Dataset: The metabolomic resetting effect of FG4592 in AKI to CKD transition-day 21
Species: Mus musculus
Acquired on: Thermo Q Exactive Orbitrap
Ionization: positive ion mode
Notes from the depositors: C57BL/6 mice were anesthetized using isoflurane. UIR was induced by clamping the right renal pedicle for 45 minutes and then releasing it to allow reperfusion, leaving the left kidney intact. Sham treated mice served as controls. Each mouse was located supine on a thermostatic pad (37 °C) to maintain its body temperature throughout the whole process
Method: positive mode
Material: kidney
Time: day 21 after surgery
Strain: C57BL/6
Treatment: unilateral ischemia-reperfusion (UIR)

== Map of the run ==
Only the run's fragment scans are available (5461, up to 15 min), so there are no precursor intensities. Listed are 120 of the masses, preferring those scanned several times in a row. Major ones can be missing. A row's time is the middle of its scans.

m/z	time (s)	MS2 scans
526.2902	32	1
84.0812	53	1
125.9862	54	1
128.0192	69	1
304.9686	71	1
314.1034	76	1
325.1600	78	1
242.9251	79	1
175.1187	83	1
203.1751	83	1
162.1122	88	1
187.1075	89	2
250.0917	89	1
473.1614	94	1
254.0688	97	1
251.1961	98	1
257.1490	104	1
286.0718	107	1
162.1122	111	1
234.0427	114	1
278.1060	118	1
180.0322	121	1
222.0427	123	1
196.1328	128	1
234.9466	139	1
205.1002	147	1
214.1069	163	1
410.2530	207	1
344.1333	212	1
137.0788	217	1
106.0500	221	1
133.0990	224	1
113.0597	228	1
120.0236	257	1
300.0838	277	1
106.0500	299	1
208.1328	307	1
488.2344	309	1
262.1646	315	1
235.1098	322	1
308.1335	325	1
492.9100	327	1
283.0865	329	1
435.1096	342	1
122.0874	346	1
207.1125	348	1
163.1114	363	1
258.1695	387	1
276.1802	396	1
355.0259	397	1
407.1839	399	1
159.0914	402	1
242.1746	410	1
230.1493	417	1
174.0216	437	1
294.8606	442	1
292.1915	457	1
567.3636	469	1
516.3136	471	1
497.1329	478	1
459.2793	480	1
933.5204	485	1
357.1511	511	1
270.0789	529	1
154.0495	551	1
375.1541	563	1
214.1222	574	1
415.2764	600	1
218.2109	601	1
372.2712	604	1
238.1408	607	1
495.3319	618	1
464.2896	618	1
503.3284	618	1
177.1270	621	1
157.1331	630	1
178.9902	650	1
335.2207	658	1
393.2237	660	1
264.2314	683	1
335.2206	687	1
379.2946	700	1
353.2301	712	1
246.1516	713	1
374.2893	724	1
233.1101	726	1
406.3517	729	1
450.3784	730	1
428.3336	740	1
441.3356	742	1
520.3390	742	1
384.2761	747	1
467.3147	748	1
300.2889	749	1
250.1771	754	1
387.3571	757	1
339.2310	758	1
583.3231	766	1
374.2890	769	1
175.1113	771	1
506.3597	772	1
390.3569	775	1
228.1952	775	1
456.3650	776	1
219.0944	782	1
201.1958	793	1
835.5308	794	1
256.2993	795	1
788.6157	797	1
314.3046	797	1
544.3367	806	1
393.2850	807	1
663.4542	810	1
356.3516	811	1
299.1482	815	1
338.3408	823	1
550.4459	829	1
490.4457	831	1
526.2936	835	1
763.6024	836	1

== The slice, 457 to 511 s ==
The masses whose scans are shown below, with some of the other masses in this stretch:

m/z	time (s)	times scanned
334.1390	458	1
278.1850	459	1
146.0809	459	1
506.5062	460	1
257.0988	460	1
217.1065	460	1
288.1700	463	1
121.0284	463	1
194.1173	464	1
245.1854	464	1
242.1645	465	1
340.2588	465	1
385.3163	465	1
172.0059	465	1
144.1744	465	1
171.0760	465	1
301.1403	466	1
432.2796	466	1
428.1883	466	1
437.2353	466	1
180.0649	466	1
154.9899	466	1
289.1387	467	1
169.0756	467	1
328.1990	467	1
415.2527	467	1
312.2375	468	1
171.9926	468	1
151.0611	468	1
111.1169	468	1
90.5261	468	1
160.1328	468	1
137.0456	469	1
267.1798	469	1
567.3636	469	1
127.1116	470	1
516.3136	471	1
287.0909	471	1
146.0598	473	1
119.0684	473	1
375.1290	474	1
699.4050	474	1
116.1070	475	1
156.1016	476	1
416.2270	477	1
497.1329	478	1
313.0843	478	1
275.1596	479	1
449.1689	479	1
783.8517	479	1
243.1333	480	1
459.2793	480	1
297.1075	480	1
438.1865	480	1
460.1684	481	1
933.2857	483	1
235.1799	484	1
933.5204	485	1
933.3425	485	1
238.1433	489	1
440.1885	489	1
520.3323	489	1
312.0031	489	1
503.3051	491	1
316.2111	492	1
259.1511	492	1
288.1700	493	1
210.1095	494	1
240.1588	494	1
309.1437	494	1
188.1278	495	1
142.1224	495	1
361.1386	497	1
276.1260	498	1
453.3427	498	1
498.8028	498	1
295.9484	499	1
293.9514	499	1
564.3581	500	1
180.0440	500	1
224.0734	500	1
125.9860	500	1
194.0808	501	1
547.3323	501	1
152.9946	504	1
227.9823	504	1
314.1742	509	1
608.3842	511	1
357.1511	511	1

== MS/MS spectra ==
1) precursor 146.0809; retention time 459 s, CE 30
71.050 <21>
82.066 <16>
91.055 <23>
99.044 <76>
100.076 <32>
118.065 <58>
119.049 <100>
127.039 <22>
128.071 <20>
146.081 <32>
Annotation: Ion formula C6H12NO3+; adduct and structure open. (p = 0.98) The spectrum may be mixed.
Annotated peaks:
- 71.050 = C4H7O+ loss of C2H5NO2
- 82.066 = C5H8N+ loss of CH2O2 + H2O
- 99.044 = C5H7O2+ loss of CH5NO
- 100.076 = C5H10NO+ loss of CH2O2
- 128.071 = C6H10NO2+ loss of H2O
- 146.081 = C6H12NO3+ (precursor)

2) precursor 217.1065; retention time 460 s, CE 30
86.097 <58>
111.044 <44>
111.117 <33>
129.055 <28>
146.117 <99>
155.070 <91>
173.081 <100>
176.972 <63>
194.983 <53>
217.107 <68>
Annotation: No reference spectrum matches. No formula scored well. Fragments with one fitting formula: 173.081 C8H13O4+, 129.055 C6H9O3+, 111.117 C8H15+, 111.044 C6H7O2+, 86.097 C5H12N+. Often a marker: 86.097 (leucine or isoleucine immonium); isomers are possible. The spectrum may be mixed.

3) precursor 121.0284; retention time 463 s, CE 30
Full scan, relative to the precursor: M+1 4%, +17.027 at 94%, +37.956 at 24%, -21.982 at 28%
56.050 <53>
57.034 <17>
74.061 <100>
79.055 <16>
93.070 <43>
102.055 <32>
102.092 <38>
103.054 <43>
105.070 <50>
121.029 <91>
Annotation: Tentative composition C7H5O2+. This spectrum alone may not be enough to confirm it.

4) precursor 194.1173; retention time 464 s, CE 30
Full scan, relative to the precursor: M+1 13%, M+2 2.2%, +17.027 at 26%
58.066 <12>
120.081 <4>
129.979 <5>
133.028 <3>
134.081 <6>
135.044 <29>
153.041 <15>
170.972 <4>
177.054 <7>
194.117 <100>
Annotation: Ion formula C11H16NO2+; adduct and structure open. (p = 0.99).
Annotated peaks:
- 58.066 = C3H8N+
- 120.081 = C8H10N+ loss of C3H6O2
- 135.044 = C8H7O2+ loss of C3H9N
- 194.117 = C11H16NO2+ (precursor)

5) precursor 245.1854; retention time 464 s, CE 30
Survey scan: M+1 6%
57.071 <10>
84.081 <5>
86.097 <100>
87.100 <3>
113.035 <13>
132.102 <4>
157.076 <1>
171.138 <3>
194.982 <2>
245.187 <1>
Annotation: Ion C12H25N2O3+, likely [M+H]+ of C12H24N2O3; structure open. (p = 0.96). Class: Carboxylic acids and derivatives.
Annotated peaks:
- 57.071 = C4H9+
- 84.081 = C5H10N+
- 86.097 = C5H12N+
- 113.035 = C4H5N2O2+
- 245.187 = C12H25N2O3+ (precursor)
Chance of each structure for C12H24N2O3 [M+H]+:
- Isoleucylisoleucine, CCC(C)C(N)C(=O)NC(C(=O)O)C(C)CC: 6%
- Leucylleucine, CC(C)CC(N)C(=O)NC(CC(C)C)C(=O)O: 5%
- H-Leu-Ile-OH, CCC(C)C(NC(=O)C(N)CC(C)C)C(=O)O: 5%
- H-Ile-Leu-OH, CCC(C)C(N)C(=O)NC(CC(C)C)C(=O)O: 4%
- other: 80%

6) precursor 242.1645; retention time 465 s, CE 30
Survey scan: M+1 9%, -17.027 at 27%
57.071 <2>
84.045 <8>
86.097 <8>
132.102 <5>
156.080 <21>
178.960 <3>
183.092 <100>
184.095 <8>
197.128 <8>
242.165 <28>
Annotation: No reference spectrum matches. Ranked ion formulas (unconfirmed): C15H20N3+, score 0.11. Losses from the precursor: C3H9N to 183.092. Fragments with one fitting formula: 86.097 C5H12N+.

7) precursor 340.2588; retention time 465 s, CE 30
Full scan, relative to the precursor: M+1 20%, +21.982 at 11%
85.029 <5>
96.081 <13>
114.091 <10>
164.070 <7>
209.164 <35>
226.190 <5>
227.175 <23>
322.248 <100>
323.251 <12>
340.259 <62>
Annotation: Ion formula C18H34N3O3+; adduct and structure open.

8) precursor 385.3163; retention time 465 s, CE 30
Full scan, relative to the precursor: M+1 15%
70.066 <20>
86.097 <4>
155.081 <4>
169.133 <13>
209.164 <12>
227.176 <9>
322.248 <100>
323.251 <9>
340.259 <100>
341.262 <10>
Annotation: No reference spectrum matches. No formula scored well. Losses from the precursor: C2H7N to 340.259. Fragments with one fitting formula: 70.066 C4H8N+. Often a marker: 70.066 (proline immonium); isomers are possible.

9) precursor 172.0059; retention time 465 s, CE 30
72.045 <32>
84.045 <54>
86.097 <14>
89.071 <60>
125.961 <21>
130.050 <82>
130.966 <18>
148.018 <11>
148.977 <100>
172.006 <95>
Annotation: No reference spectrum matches. No formula scored well. Fragments with one fitting formula: 84.045 C4H6NO+. Often a marker: 84.045 (glutamate or glutamine fragment); isomers are possible. The spectrum may be mixed.

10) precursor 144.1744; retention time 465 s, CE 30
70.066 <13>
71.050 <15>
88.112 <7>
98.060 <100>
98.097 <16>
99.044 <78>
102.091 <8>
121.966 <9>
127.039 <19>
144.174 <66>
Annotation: Tentative composition C9H22N+. Much of the strong signal is not assigned to this ion. The spectrum may be mixed.

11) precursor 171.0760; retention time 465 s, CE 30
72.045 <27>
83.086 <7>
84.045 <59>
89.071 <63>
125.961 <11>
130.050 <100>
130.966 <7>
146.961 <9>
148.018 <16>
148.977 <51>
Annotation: [M+H-H2O]+ of C7H12N2O4; best candidate, uncertain: Aceglutamide, CC(=O)NC(CCC(N)=O)C(=O)O. (p = 0.55) The spectrum may be mixed.
Annotated peaks:
- 72.045 = C3H6NO+ loss of C4H5NO2
- 83.086 = C6H11+ loss of CN2O3
- 84.045 = C4H6NO+ loss of C3H5NO2
- 89.071 = C3H9N2O+ loss of C4H2O2
- 130.050 = C5H8NO3+ loss of C2H3N
Chance of each structure for C7H12N2O4 [M+H-H2O]+:
- Aceglutamide, CC(=O)NC(CCC(N)=O)C(=O)O: 55%
- other: 45%

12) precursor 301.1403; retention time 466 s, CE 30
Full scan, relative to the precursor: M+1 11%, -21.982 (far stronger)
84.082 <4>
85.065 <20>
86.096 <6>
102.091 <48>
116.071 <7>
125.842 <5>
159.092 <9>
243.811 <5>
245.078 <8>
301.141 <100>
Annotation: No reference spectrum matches. No formula scored well. Losses from the precursor: C4H8 to 245.078. Fragments with one fitting formula: 159.092 C10H11N2+, 116.071 C5H10NO2+, 102.091 C5H12NO+, 86.096 C5H12N+, 85.065 C5H9O+. Often a marker: 159.092 (tryptophan immonium); isomers are possible.

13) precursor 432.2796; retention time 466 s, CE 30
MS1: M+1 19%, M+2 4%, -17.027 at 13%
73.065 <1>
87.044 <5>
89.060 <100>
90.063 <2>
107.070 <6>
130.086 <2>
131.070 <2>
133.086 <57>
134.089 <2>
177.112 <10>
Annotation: Likely Nonaethylene glycol, OCCOCCOCCOCCOCCOCCOCCOCCOCCO (C18H38O10, [M+NH4]+). (p = 0.86). Class: Organooxygen compounds.
Annotated peaks:
- 87.044 = C4H7O2+
- 89.060 = C4H9O2+ (piece *CCOCCO)
- 107.070 = C4H11O3+ (piece *OCCOCCO)
- 133.086 = C6H13O3+ (piece *CCOCCOCCO)
- 177.112 = C8H17O4+ (piece *CCOCCOCCOCCO)
Chance of each structure for C18H38O10 [M+NH4]+:
- Nonaethylene glycol, OCCOCCOCCOCCOCCOCCOCCOCCOCCO: 86%
- other: 14%

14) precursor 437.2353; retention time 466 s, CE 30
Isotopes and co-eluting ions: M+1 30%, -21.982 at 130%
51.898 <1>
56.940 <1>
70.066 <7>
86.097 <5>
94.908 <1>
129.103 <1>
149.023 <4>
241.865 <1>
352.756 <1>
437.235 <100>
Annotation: Appears at about the same time as scan 13, and the two masses fit one molecule, C18H38O10, as [M+NH4]+ there and [M+Na]+ here. Without that clue: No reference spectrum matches. No formula scored well. Fragments with one fitting formula: 86.097 C5H12N+, 70.066 C4H8N+. Often a marker: 86.097 (leucine or isoleucine immonium), 70.066 (proline immonium); isomers are possible.

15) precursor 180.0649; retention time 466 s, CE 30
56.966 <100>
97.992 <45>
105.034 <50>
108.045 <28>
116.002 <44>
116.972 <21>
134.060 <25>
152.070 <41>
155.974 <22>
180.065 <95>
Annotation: Ion C9H10NO3+, likely [M+H]+ of C9H9NO3; structure open. The spectrum may be mixed.

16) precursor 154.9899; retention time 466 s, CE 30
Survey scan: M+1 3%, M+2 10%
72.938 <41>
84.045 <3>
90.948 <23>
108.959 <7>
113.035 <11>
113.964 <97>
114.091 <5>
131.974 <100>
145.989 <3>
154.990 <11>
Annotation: Likely inorganic or metal-containing ion. (p = 0.80)

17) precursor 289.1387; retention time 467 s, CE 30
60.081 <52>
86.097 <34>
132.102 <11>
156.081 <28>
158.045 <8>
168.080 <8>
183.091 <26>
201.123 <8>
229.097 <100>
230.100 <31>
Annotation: Ion formula C12H21N2O6+; adduct and structure open. A better scan would help confirm this. The spectrum may be mixed.

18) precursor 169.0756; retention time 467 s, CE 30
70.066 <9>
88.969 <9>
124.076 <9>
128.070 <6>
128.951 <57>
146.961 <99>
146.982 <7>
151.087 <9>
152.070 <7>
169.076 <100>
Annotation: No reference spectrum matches. No formula scored well. The spectrum may be mixed.

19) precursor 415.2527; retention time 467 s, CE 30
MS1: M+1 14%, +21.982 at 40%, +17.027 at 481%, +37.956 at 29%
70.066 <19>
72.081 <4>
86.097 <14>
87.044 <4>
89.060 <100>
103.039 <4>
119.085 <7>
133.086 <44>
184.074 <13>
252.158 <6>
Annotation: Elutes with scan 13, and the two masses fit one molecule, C18H38O10, as [M+NH4]+ there and [M+H]+ here. Without that clue: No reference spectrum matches. No formula scored well. Fragments with one fitting formula: 133.086 C6H13O3+, 119.085 C9H11+, 89.060 C4H9O2+, 86.097 C5H12N+, 70.066 C4H8N+. Often a marker: 133.086 (polyethylene glycol unit), 89.060 (polyethylene glycol unit), 70.066 (proline immonium); isomers are possible.

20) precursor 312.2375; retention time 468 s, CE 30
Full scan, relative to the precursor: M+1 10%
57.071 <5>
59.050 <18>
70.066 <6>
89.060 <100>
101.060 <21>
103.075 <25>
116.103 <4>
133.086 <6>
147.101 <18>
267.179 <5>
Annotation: Tentative composition C14H34NO6+. This spectrum alone may not be enough to confirm it. (p = 0.70).
Annotated peaks:
- 57.071 = C4H9+
- 59.050 = C3H7O+
- 89.060 = C4H9O2+
- 101.060 = C5H9O2+
- 103.075 = C5H11O2+
- 133.086 = C6H13O3+
- 147.101 = C7H15O3+

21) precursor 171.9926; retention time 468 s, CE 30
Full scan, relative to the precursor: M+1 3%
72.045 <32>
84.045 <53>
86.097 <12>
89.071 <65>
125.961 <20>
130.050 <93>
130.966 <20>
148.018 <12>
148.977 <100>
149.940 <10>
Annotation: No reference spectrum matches. No formula scored well.

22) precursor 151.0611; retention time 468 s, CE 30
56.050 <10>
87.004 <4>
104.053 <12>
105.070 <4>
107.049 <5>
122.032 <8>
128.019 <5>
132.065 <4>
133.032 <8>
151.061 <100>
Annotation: Tentative composition C5H12NO2S+. What was isolated is the M+1 isotope of that ion. The spectrum may be mixed.

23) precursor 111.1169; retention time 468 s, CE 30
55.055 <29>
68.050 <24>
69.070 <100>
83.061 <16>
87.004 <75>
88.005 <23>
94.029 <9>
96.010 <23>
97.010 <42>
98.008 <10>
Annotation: Tentative composition C8H15+. The spectrum may be mixed.

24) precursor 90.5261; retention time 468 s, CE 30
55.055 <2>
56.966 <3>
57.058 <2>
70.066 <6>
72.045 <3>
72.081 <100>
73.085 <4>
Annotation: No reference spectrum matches. No formula scored well. The spectrum may be mixed.

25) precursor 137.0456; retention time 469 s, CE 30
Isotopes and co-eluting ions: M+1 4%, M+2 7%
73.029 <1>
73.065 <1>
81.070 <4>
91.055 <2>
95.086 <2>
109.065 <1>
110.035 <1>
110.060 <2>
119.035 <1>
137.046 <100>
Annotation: Ion formula C5H5N4O+; adduct and structure open.

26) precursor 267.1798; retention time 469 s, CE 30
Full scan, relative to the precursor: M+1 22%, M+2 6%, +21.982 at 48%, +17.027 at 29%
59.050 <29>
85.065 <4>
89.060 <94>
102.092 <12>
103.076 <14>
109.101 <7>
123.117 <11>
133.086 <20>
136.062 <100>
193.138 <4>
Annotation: Ion C12H27O6+, likely [M+H]+ of C12H26O6; structure open. (p = 0.98).
Annotated peaks:
- 59.050 = C3H7O+
- 85.065 = C5H9O+
- 89.060 = C4H9O2+
- 103.076 = C5H11O2+
- 109.101 = C8H13+
- 123.117 = C9H15+
- 133.086 = C6H13O3+

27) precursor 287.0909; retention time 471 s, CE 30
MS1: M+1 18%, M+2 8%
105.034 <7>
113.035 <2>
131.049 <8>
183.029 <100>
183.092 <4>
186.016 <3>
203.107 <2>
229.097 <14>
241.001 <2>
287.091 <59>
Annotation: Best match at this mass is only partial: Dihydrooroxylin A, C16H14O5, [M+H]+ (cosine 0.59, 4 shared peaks). Ranked ion formulas (unconfirmed): C16H15O5+, score 0.93. The first would be C16H14O5 as [M+H]+. Under C16H15O5+: fragment formulas: 183.029 C8H7O5+, 131.049 C9H7O+, 105.034 C7H5O+.

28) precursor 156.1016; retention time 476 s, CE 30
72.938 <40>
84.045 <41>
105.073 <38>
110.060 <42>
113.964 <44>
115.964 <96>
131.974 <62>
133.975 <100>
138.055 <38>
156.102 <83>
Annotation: Tentative composition C8H14NO2+. The spectrum may be mixed.

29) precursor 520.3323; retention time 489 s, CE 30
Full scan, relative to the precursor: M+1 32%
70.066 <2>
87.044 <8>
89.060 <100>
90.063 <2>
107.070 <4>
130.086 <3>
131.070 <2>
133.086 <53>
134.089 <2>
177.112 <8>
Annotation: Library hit: undecaethylene glycol; C22H46O12; [M+NH4]+; OCCOCCOCCOCCOCCOCCOCCOCCOCCOCCOCCO.
Annotated peaks:
- 87.044 = C4H7O2+
- 89.060 = C4H9O2+ (piece *CCOCCO)
- 131.070 = C6H11O3+
- 133.086 = C6H13O3+ (piece *CCOCCOCCO)
- 177.112 = C8H17O4+ (piece *CCOCCOCCOCCO)

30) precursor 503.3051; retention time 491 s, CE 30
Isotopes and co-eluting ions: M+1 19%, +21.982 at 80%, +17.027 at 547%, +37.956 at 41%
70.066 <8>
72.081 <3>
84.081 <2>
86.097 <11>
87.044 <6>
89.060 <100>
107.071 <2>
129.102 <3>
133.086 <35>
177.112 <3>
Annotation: Elutes with scan 29, and the two masses fit one molecule, C22H46O12, as [M+NH4]+ there and [M+H]+ here. From this scan alone: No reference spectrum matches. No formula scored well. Fragments with one fitting formula: 133.086 C6H13O3+, 89.060 C4H9O2+, 87.044 C4H7O2+, 86.097 C5H12N+, 70.066 C4H8N+. Often a marker: 133.086 (polyethylene glycol unit), 89.060 (polyethylene glycol unit); isomers are possible.

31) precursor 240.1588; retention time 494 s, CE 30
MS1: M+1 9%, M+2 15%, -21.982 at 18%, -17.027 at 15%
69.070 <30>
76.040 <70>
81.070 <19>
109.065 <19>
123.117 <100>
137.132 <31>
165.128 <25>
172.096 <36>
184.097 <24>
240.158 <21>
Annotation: Ion C13H22NO3+, likely [M+H]+ of C13H21NO3; structure open. (p = 0.74). Class: Carboxylic acids and derivatives.
Annotated peaks:
- 69.070 = C5H9+
- 76.040 = C2H6NO2+
- 81.070 = C6H9+
- 109.065 = C7H9O+
- 123.117 = C9H15+
- 137.132 = C10H17+
- 165.128 = C11H17O+ loss of C2H5NO2
- 172.096 = C8H14NO3+ loss of C5H8
- 184.097 = C9H14NO3+ loss of C4H8
- 240.158 = C13H22NO3+ (precursor)
Chance of each structure for C13H21NO3 [M+H]+:
- CC(C)=CCCC(C)=CCC(=O)NCC(=O)O (in silico): 10%
- C=C(C)C(CC=C(C)C)CC(=O)NCC(=O)O (in silico): 4%
- other: 86%

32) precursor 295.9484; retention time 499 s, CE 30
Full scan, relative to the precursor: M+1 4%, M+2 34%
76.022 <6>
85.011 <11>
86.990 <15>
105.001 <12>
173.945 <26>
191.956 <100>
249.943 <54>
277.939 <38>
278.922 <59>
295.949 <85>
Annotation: Likely inorganic or metal-containing ion. (p = 0.80)

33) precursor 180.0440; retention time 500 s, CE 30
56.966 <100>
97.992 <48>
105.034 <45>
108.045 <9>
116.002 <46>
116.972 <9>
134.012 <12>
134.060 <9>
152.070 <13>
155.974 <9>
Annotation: Probably not a sample metabolite as such: calcium adduct ion, CaC6H10N3O+. (p = 0.52) The spectrum may be mixed.

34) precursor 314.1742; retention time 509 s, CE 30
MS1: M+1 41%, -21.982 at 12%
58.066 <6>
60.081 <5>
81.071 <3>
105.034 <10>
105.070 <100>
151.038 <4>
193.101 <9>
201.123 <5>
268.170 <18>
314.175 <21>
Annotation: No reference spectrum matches. Ranked ion formulas (unconfirmed): C19H24NO3+, score 0.92. The first would be C19H23NO3 as [M+H]+. Under C19H24NO3+: assigned product ions: 268.170 C18H22NO+, 193.101 C15H13+, 151.038 C8H7O3+, 105.070 C8H9+, 105.034 C7H5O+, 60.081 C3H10N+, 58.066 C3H8N+. Losses from the precursor: CH2O2 to 268.170.

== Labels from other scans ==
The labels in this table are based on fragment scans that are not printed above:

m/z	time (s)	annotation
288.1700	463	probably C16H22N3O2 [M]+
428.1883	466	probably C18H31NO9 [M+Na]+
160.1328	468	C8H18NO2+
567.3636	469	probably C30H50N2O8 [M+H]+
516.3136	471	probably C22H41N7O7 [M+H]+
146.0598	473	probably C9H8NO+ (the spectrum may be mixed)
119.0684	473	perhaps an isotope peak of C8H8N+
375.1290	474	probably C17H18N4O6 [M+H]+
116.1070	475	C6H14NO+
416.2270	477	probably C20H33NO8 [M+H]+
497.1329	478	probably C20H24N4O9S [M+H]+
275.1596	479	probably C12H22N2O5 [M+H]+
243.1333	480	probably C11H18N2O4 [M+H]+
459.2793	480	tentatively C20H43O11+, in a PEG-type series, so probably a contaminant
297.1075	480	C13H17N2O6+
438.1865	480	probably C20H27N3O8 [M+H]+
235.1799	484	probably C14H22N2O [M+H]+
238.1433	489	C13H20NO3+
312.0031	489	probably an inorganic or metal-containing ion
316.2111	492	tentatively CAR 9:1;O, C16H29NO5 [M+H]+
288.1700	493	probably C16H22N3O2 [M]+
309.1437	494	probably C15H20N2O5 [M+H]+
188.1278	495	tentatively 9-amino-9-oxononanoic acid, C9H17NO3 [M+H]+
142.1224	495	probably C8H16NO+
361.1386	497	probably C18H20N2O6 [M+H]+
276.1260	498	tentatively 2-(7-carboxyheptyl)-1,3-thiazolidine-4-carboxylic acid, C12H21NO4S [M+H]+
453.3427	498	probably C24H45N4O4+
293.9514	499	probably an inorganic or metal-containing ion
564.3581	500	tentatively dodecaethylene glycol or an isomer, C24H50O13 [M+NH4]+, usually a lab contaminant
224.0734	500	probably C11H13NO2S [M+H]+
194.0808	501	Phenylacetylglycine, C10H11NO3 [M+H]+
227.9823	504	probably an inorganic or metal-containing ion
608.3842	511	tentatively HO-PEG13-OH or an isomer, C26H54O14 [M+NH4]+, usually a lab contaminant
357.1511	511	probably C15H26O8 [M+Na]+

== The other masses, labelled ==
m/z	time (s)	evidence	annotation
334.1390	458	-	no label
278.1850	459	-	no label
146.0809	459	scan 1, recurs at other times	C6H12NO3+ (the spectrum may be mixed) (perhaps background, or a peak's tail)
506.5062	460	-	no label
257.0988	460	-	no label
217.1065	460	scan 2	no label
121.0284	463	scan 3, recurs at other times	tentatively C7H5O2+ (perhaps background, or a peak's tail)
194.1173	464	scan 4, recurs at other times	C11H16NO2+ (perhaps background, or a peak's tail)
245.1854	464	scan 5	probably C12H24N2O3 [M+H]+
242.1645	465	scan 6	no label
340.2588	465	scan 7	probably C18H34N3O3+
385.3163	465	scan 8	no label
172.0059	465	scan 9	no label
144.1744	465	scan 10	tentatively C9H22N+ (the spectrum may be mixed)
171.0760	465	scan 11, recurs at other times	tentatively Aceglutamide, C7H12N2O4 [M+H-H2O]+ (the spectrum may be mixed) (perhaps background, or a peak's tail)
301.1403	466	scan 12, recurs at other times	no label (perhaps background, or a peak's tail)
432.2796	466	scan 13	likely Nonaethylene glycol, C18H38O10 [M+NH4]+, usually a lab contaminant
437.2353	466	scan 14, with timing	probably [M+Na]+ of the molecule that gives 432.2796 (likely Nonaethylene glycol), usually a lab contaminant
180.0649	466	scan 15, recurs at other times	probably C9H9NO3 [M+H]+ (the spectrum may be mixed) (perhaps background, or a peak's tail)
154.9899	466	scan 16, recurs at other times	probably an inorganic or metal-containing ion (perhaps background, or a peak's tail)
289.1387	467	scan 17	probably C12H21N2O6+ (the spectrum may be mixed)
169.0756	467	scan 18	no label
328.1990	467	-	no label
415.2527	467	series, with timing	probably [M+H]+ of the molecule that gives 432.2796 (likely Nonaethylene glycol), usually a lab contaminant
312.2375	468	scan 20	tentatively C14H34NO6+
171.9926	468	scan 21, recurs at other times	no label (perhaps background, or a peak's tail)
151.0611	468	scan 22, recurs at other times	perhaps an isotope peak of C5H12NO2S+ (perhaps background, or a peak's tail)
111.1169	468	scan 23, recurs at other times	tentatively C8H15+ (the spectrum may be mixed) (perhaps background, or a peak's tail)
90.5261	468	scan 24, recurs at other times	no label (perhaps background, or a peak's tail)
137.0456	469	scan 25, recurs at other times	probably C5H5N4O+ (perhaps background, or a peak's tail)
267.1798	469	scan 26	probably C12H26O6 [M+H]+
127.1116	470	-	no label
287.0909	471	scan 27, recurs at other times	no label (perhaps background, or a peak's tail)
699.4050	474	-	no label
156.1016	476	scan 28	tentatively C8H14NO2+ (the spectrum may be mixed)
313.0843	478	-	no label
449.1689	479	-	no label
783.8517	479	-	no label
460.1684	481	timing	probably [M+Na]+ of the molecule that gives 438.1865 (C20H27N3O8)
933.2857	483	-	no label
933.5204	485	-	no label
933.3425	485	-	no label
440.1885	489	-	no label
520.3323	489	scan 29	putatively undecaethylene glycol, C22H46O12 [M+NH4]+, usually a lab contaminant
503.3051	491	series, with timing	probably [M+H]+ of the molecule that gives 520.3323 (putatively undecaethylene glycol), usually a lab contaminant
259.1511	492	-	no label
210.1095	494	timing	probably [M+Na]+ of the molecule that gives 188.1278 (tentatively 9-amino-9-oxononanoic acid)
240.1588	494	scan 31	probably C13H21NO3 [M+H]+
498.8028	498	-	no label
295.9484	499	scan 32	probably an inorganic or metal-containing ion
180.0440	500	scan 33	probably a calcium adduct ion
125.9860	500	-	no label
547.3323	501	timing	probably [M+H]+ of the molecule that gives 564.3581 (tentatively dodecaethylene glycol or an isomer), usually a lab contaminant
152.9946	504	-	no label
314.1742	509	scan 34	no label

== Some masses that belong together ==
- At 466 s, 3 masses probably come from one molecule, likely Nonaethylene glycol (C18H38O10), usually a lab contaminant: 432.2796 [M+NH4]+, 415.2527 [M+H]+ and 437.2353 [M+Na]+.
- At 480 s, 2 masses probably come from one molecule, C20H27N3O8: 438.1865 [M+H]+ and 460.1684 [M+Na]+.
- At 489 s, 2 masses probably come from one molecule, putatively undecaethylene glycol (C22H46O12), usually a lab contaminant: 520.3323 [M+NH4]+ and 503.3051 [M+H]+.
- At 495 s, 2 masses probably come from one molecule, tentatively 9-amino-9-oxononanoic acid (C9H17NO3): 188.1278 [M+H]+ and 210.1095 [M+Na]+.
- At 500 s, 2 masses probably come from one molecule, tentatively dodecaethylene glycol or an isomer (C24H50O13), usually a lab contaminant: 564.3581 [M+NH4]+ and 547.3323 [M+H]+.